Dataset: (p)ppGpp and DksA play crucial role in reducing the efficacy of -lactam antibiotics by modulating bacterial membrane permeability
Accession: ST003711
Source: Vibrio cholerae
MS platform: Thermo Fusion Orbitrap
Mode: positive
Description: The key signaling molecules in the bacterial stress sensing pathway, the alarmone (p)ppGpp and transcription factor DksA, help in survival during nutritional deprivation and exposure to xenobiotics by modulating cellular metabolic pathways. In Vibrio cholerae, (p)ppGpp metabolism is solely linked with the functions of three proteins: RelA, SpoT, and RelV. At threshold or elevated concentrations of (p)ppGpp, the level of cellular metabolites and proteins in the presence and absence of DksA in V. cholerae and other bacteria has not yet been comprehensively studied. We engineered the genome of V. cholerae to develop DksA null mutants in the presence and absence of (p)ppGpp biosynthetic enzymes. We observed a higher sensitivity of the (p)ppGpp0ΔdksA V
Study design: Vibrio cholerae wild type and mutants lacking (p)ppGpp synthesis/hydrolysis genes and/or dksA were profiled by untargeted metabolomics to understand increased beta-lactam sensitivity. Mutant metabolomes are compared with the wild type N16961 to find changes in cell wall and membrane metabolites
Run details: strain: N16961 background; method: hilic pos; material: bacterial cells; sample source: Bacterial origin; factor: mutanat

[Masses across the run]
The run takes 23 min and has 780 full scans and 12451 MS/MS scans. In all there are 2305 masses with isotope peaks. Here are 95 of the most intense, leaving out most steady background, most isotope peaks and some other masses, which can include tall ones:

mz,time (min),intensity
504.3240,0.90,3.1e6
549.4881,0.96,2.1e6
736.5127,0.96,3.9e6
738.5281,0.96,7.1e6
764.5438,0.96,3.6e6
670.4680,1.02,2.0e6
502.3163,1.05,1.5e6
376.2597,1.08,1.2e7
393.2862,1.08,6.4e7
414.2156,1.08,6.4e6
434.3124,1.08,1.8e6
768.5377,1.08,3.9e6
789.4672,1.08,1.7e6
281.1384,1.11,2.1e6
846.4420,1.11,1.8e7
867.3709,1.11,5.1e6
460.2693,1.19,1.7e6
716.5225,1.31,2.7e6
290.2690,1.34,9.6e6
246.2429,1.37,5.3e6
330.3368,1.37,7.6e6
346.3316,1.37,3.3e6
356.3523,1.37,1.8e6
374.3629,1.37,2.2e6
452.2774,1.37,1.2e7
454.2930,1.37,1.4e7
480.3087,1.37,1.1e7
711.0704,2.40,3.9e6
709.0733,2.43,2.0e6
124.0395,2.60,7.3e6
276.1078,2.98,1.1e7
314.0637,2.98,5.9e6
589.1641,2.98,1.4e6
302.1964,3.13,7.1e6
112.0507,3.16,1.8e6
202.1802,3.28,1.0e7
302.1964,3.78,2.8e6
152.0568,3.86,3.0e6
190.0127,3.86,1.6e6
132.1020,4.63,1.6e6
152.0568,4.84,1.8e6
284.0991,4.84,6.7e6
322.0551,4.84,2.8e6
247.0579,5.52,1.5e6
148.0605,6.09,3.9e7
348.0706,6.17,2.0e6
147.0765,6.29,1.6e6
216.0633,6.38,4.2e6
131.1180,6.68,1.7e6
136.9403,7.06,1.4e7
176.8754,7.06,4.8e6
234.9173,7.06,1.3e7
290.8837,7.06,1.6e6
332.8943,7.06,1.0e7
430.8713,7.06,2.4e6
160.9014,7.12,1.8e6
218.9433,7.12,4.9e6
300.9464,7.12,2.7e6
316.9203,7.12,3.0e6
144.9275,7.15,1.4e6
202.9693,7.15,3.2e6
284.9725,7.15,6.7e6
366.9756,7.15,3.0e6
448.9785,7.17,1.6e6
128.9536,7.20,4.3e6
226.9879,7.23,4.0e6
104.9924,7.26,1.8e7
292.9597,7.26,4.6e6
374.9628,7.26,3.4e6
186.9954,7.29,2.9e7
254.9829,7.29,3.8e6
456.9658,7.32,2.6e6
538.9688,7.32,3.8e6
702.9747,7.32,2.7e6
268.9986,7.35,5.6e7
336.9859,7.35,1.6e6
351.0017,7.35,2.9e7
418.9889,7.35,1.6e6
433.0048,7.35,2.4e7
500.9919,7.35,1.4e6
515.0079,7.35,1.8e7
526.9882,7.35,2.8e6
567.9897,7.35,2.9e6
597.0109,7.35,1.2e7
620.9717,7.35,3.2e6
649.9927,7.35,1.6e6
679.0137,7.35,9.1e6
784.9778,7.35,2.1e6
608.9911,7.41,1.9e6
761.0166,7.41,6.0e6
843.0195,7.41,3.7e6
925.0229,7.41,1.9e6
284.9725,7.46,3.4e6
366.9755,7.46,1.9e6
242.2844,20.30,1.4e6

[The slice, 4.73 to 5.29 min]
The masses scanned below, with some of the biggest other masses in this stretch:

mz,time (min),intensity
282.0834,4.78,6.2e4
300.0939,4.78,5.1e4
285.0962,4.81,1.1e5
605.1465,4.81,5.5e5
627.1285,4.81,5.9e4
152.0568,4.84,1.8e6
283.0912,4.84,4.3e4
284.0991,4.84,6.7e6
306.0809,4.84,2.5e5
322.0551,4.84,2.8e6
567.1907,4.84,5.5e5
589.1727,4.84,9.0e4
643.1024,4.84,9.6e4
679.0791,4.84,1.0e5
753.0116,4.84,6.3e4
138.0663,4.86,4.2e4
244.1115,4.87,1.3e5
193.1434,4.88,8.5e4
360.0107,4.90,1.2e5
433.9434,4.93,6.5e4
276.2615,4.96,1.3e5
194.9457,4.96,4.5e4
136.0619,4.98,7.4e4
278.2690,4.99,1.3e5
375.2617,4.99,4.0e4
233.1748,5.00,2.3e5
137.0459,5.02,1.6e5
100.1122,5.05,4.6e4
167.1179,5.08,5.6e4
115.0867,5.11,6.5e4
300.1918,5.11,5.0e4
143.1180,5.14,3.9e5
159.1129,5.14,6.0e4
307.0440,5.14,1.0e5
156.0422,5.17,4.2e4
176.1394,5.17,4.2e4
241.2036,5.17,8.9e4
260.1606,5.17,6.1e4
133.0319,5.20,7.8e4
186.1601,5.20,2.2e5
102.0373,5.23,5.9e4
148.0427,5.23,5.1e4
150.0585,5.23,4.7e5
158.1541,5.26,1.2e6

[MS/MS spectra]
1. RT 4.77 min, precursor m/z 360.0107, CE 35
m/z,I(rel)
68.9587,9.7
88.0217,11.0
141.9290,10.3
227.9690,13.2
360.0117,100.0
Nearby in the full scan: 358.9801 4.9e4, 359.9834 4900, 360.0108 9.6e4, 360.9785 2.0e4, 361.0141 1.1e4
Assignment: Reads as inorganic or metal-containing ion.

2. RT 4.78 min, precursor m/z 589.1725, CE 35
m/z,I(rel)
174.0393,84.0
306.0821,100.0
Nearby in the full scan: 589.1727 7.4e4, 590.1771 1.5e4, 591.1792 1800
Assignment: Tentatively Guanosine, Nc1nc2c(ncn2C2OC(CO)C(O)C2O)c(=O)[nH]1 or a related isomer (C10H13N5O5, [2M+Na]+). Another ion of the same compound would help confirm this.
Peak assignments:
- m/z 174.0393 C5H5N5NaO+
- m/z 306.0821 C10H13N5NaO5+

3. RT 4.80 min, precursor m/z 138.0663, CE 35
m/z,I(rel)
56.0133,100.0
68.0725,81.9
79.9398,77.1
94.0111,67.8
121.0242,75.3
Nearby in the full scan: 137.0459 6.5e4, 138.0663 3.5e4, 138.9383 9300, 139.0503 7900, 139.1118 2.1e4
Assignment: Ion formula C6H8N3O+; adduct and structure open. Much of the strong signal is not assigned to this ion.

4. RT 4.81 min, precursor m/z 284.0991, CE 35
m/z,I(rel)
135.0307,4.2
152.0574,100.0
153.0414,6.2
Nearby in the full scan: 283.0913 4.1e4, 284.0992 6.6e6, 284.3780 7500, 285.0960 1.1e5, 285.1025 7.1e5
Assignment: Comes out with scan 2, and together they fit one molecule, C10H13N5O5, as [2M+Na]+ there and [M+H]+ here. The ion is then C10H14N5O5+.
Peak assignments:
- m/z 135.0307 C5H3N4O+
- m/z 152.0574 C5H6N5O+
- m/z 153.0414 C5H5N4O2+
Structure candidates for C10H13N5O5 [M+H]+, most likely first:
- Guanosine, Nc1nc2c(ncn2C2OC(CO)C(O)C2O)c(=O)[nH]1 43%
- none of these 57%

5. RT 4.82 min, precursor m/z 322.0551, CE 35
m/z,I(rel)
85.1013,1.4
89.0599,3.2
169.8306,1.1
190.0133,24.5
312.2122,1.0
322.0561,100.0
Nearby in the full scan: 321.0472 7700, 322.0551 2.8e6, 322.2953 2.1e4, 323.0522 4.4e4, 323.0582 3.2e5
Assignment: Elutes with scan 2, and the two masses fit one molecule, C10H13N5O5, as [2M+Na]+ there and [M+K]+ here. So this ion is probably C10H13KN5O5+.
Peak assignments:
- m/z 89.0599 C4H9O2+
- m/z 190.0133 C5H5KN5O+
- m/z 322.0561 precursor

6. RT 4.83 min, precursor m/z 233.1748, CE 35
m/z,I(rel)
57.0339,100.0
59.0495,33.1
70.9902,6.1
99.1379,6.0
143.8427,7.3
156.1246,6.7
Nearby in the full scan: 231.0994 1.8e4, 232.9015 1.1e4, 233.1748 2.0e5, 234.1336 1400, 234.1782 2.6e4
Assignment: Ion formula C12H25O4+; adduct and structure open.
Peak assignments:
- m/z 57.0339 C3H5O+
- m/z 59.0495 C3H7O+

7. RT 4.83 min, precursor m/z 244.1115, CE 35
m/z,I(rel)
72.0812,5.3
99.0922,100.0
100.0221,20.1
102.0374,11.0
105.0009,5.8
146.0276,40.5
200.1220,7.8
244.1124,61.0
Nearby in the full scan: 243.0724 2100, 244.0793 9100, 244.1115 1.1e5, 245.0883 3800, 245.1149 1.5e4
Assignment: Ion formula probably C10H18N3O2S+.
Peak assignments:
- m/z 72.0812 C4H10N+
- m/z 99.0922 C5H11N2+
- m/z 100.0221 C4H6NS+
- m/z 102.0374 C4H8NS+
- m/z 105.0009 C3H5O2S+
- m/z 146.0276 C5H8NO2S+ (C5H10N2 lost)
- m/z 200.1220 C9H18N3S+ (CO2 lost)
- m/z 244.1124 precursor

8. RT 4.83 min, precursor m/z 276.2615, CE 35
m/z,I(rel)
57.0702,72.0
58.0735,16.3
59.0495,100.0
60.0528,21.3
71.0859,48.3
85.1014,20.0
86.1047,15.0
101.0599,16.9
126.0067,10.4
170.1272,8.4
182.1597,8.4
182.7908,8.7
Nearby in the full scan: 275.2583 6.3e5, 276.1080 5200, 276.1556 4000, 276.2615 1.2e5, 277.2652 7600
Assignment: Ion C16H35O3+, likely [M+H]+ of C16H34O3; structure open. What was isolated is the M+1 isotope of that ion.

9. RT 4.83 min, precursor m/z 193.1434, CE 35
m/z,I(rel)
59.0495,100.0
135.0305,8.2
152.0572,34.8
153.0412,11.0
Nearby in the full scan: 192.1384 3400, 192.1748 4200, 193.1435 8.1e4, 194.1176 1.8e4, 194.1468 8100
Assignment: Ion C9H21O4+, likely [M+H]+ of C9H20O4; structure open. Class: Organooxygen compounds.
Peak assignments:
- m/z 59.0495 C3H7O+
Structure candidates for C9H20O4 [M+H]+, most likely first:
- 2-[2-(2-hydroxypropoxy)propoxy]propan-1-ol, CC(O)COC(C)COC(C)CO 9%
- 1-[2-(2-hydroxypropoxy)propoxy]propan-2-ol, CC(O)COCC(C)OCC(C)O 4%
- none of these 87%

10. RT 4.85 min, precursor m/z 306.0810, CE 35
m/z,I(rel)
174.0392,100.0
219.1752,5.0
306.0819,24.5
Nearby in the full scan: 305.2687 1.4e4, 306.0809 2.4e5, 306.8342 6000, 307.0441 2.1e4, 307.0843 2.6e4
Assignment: Comes out with scan 2, and together they fit one molecule, C10H13N5O5, as [2M+Na]+ there and [M+Na]+ here. Tentatively Guanosine, Nc1nc2c(ncn2C2OC(CO)C(O)C2O)c(=O)[nH]1 or a related isomer (C10H13N5O5, [M+Na]+).
Peak assignments:
- m/z 174.0392 C5H5N5NaO+
- m/z 306.0819 precursor
Structure candidates for C10H13N5O5 [M+Na]+, most likely first:
- Guanosine, Nc1nc2c(ncn2C2OC(CO)C(O)C2O)c(=O)[nH]1 24%
- 9-pentofuranosyl-9H-purin-6-amine 1-oxide, N=c1c2ncn(C3OC(CO)C(O)C3O)c2ncn1O 3%
- none of these 73%

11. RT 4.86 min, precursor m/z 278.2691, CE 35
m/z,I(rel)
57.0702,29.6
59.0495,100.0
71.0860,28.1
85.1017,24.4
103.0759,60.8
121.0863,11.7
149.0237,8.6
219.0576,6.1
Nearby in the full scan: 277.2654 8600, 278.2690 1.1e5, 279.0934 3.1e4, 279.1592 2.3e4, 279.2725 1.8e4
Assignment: Tentatively 1-[2-(2-methoxyethoxy)ethoxy]decane, CCCCCCCCCCOCCOCCOC or a related isomer (C15H32O3, [M+NH4]+). Class: Organooxygen compounds.
Peak assignments:
- m/z 57.0702 C4H9+
- m/z 59.0495 C3H7O+
- m/z 71.0860 C5H11+
- m/z 85.1017 C6H13+
- m/z 103.0759 C5H11O2+
- m/z 121.0863 C5H13O3+

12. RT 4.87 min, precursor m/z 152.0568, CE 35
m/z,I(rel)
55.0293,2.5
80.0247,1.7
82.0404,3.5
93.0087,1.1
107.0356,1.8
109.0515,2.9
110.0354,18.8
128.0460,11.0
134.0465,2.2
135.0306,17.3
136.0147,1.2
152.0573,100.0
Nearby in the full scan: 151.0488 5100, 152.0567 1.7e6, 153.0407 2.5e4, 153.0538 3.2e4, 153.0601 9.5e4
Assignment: Putatively guanine (C5H5N5O, [M+H]+): Nc1nc2nc[nH]c2c(=O)[nH]1. (Imidazopyrimidines).
Peak assignments:
- m/z 109.0515 C4H5N4+ (HNCO lost)
- m/z 110.0354 C4H4N3O+ (CH2N2 lost)
- m/z 134.0465 C5H4N5+ (H2O lost)
- m/z 135.0306 C5H3N4O+ (NH3 lost)
- m/z 152.0573 precursor

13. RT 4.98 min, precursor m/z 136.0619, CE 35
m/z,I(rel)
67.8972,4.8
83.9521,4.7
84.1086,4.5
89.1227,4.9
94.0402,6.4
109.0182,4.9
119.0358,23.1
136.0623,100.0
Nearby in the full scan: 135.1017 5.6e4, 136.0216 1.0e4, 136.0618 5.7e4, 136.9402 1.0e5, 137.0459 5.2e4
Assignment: Ion formula C5H6N5+; adduct and structure open. Class: Imidazopyrimidines.
Peak assignments:
- m/z 94.0402 C4H4N3+ (CH2N2 lost)
- m/z 119.0358 C5H3N4+ (NH3 lost)
- m/z 136.0623 precursor

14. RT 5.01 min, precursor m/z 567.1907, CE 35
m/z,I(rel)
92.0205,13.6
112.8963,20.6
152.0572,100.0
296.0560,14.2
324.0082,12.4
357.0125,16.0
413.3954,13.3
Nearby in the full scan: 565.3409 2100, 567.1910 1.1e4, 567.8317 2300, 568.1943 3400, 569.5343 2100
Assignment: This mass peaks at the same time as that of scan 2, and together they fit one molecule, C10H13N5O5, as [2M+Na]+ there and [2M+H]+ here. That would make the ion C20H27N10O10+.
Peak assignments:
- m/z 152.0572 C5H6N5O+

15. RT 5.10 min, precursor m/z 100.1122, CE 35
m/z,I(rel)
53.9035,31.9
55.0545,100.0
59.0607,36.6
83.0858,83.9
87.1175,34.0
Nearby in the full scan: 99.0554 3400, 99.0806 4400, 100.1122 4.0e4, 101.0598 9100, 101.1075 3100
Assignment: Ion formula C6H14N+; adduct and structure open. Class: Organonitrogen compounds.
Peak assignments:
- m/z 55.0545 C4H7+ (C2H7N lost)
- m/z 83.0858 C6H11+ (NH3 lost)

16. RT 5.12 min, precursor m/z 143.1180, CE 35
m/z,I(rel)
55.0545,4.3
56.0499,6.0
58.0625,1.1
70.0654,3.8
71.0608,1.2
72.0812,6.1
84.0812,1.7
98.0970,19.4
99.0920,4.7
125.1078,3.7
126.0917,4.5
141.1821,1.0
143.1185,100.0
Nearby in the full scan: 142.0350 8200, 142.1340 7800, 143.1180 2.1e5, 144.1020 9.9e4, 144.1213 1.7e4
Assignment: Ion C7H15N2O+, likely [M+H]+ of C7H14N2O; structure open.
Peak assignments:
- m/z 55.0545 C4H7+ (C3H8N2O lost)
- m/z 56.0499 C3H6N+ (C4H9NO lost)
- m/z 70.0654 C4H8N+ (C3H7NO lost)
- m/z 71.0608 C3H7N2+ (C4H8O lost)
- m/z 72.0812 C4H10N+ (C3H5NO lost)
- m/z 84.0812 C5H10N+ (C2H5NO lost)
- m/z 98.0970 C6H12N+ (CH3NO lost)
- m/z 99.0920 C5H11N2+ (C2H4O lost)
- m/z 125.1078 C7H13N2+ (H2O lost)
- m/z 126.0917 C7H12NO+ (NH3 lost)
- m/z 143.1185 precursor

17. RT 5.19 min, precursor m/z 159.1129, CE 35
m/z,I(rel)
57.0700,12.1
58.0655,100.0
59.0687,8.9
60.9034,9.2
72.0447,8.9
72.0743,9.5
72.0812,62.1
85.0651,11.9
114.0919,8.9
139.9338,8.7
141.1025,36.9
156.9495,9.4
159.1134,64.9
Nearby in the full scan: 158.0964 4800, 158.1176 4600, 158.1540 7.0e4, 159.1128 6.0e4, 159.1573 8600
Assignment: Ion C7H15N2O2+, likely [M+H]+ of C7H14N2O2; structure open.
Peak assignments:
- m/z 57.0700 C4H9+
- m/z 58.0655 C3H8N+
- m/z 72.0447 C3H6NO+ (C4H9NO lost)
- m/z 72.0812 C4H10N+ (C3H5NO2 lost)
- m/z 85.0651 C5H9O+ (C2H6N2O lost)
- m/z 114.0919 C6H12NO+ (CH3NO lost)
- m/z 141.1025 C7H13N2O+ (H2O lost)
- m/z 159.1134 precursor

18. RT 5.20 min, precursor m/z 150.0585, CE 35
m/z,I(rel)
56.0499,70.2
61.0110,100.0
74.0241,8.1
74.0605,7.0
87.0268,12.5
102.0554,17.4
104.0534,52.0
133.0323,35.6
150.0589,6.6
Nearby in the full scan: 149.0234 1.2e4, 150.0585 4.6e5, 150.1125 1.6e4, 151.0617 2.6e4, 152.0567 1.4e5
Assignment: Neutral formula C5H11NO2S ([M+H]+); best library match Methionine, SMILES CSCCC(N)C(=O)O. Belongs to Organic acids and derivatives > Carboxylic acids and derivatives.
Peak assignments:
- m/z 56.0499 C3H6N+ (C2H6O2S lost)
- m/z 61.0110 C2H5S+ (C3H7NO2 lost)
- m/z 74.0241 C2H4NO2+ (C3H8S lost)
- m/z 74.0605 C3H8NO+ (C2H4OS lost)
- m/z 87.0268 C4H7S+ (CH5NO2 lost)
- m/z 102.0554 C4H8NO2+ (CH4S lost)
- m/z 104.0534 C4H10NS+ (CH2O2 lost)
- m/z 133.0323 C5H9O2S+ (NH3 lost)
- m/z 150.0589 precursor

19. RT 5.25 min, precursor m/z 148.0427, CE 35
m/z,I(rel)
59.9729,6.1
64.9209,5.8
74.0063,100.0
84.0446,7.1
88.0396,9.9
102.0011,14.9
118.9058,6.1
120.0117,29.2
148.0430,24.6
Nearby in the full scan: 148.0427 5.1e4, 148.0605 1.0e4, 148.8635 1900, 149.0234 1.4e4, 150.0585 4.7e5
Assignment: Ion formula C5H10NO2S+; adduct and structure open. Class: Carboxylic acids and derivatives.
Peak assignments:
- m/z 74.0063 C2H4NS+ (C3H6O2 lost)
- m/z 84.0446 C4H6NO+ (CH4OS lost)
- m/z 88.0396 C3H6NO2+ (C2H4S lost)
- m/z 102.0011 C3H4NOS+ (C2H6O lost)
- m/z 120.0117 C3H6NO2S+ (C2H4 lost)
- m/z 148.0430 precursor

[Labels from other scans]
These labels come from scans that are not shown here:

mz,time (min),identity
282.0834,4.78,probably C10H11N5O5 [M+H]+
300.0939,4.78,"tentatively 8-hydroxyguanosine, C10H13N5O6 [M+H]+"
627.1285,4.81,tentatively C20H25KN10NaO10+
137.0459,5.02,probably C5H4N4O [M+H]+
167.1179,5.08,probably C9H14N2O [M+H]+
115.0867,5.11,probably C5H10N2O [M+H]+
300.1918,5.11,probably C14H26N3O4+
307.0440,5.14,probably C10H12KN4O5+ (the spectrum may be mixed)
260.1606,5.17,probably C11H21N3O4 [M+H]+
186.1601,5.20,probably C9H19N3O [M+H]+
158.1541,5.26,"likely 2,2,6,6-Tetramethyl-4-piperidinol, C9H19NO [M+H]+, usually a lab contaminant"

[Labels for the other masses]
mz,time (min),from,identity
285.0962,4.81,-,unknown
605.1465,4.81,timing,probably [2M+K]+ of the molecule that gives 306.0809 (tentatively Guanosine or an isomer)
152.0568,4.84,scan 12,"putatively guanine, C5H5N5O [M+H]+"
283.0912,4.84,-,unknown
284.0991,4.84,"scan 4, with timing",probably [M+H]+ of the molecule that gives 306.0809 (tentatively Guanosine or an isomer)
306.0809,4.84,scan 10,"tentatively Guanosine or an isomer, C10H13N5O5 [M+Na]+"
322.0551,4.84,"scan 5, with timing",probably [M+K]+ of the molecule that gives 306.0809 (tentatively Guanosine or an isomer)
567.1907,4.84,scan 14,probably C10H13N5O5 [2M+H]+
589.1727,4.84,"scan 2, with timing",probably [2M+Na]+ of the molecule that gives 306.0809 (tentatively Guanosine or an isomer)
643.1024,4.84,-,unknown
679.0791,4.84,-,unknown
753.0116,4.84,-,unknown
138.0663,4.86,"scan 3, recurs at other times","probably C6H8N3O+ (the spectrum may be mixed) (perhaps background, or a peak's tail)"
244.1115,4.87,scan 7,tentatively C10H18N3O2S+
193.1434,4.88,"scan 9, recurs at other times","probably C9H20O4 [M+H]+ (perhaps background, or a peak's tail)"
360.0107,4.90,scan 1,probably an inorganic or metal-containing ion
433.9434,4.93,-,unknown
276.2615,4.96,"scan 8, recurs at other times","perhaps an isotope peak of C16H35O3+ (perhaps background, or a peak's tail)"
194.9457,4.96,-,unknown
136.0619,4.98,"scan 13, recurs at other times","C5H6N5+ (perhaps background, or a peak's tail)"
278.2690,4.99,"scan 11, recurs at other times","tentatively 1-[2-(2-methoxyethoxy)ethoxy]decane or an isomer, C15H32O3 [M+NH4]+, usually a lab contaminant (perhaps background, or a peak's tail)"
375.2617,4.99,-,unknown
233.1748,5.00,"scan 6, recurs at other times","C12H25O4+ (perhaps background, or a peak's tail)"
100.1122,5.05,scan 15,C6H14N+
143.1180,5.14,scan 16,probably C7H14N2O [M+H]+
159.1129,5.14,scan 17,probably C7H14N2O2 [M+H]+
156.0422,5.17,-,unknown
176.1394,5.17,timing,probably [M+NH4]+ of the molecule that gives 159.1129 (C7H14N2O2)
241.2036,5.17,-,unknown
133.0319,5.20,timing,probably [M+H-NH3]+ of the molecule that gives 150.0585 (putatively Methionine)
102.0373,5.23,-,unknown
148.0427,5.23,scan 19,C5H10NO2S+
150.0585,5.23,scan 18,"putatively Methionine, C5H11NO2S [M+H]+"

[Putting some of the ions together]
- At 4.84 min, 5 masses probably come from one molecule, tentatively Guanosine or an isomer (C10H13N5O5): 306.0809 [M+Na]+, 284.0991 [M+H]+, 322.0551 [M+K]+, 589.1727 [2M+Na]+ and 605.1465 [2M+K]+.
- At 5.14 min, 2 masses probably come from one molecule, C7H14N2O2: 159.1129 [M+H]+ and 176.1394 [M+NH4]+.
- At 5.23 min, 2 masses probably come from one molecule, putatively Methionine (C5H11NO2S): 150.0585 [M+H]+ and 133.0319 [M+H-NH3]+.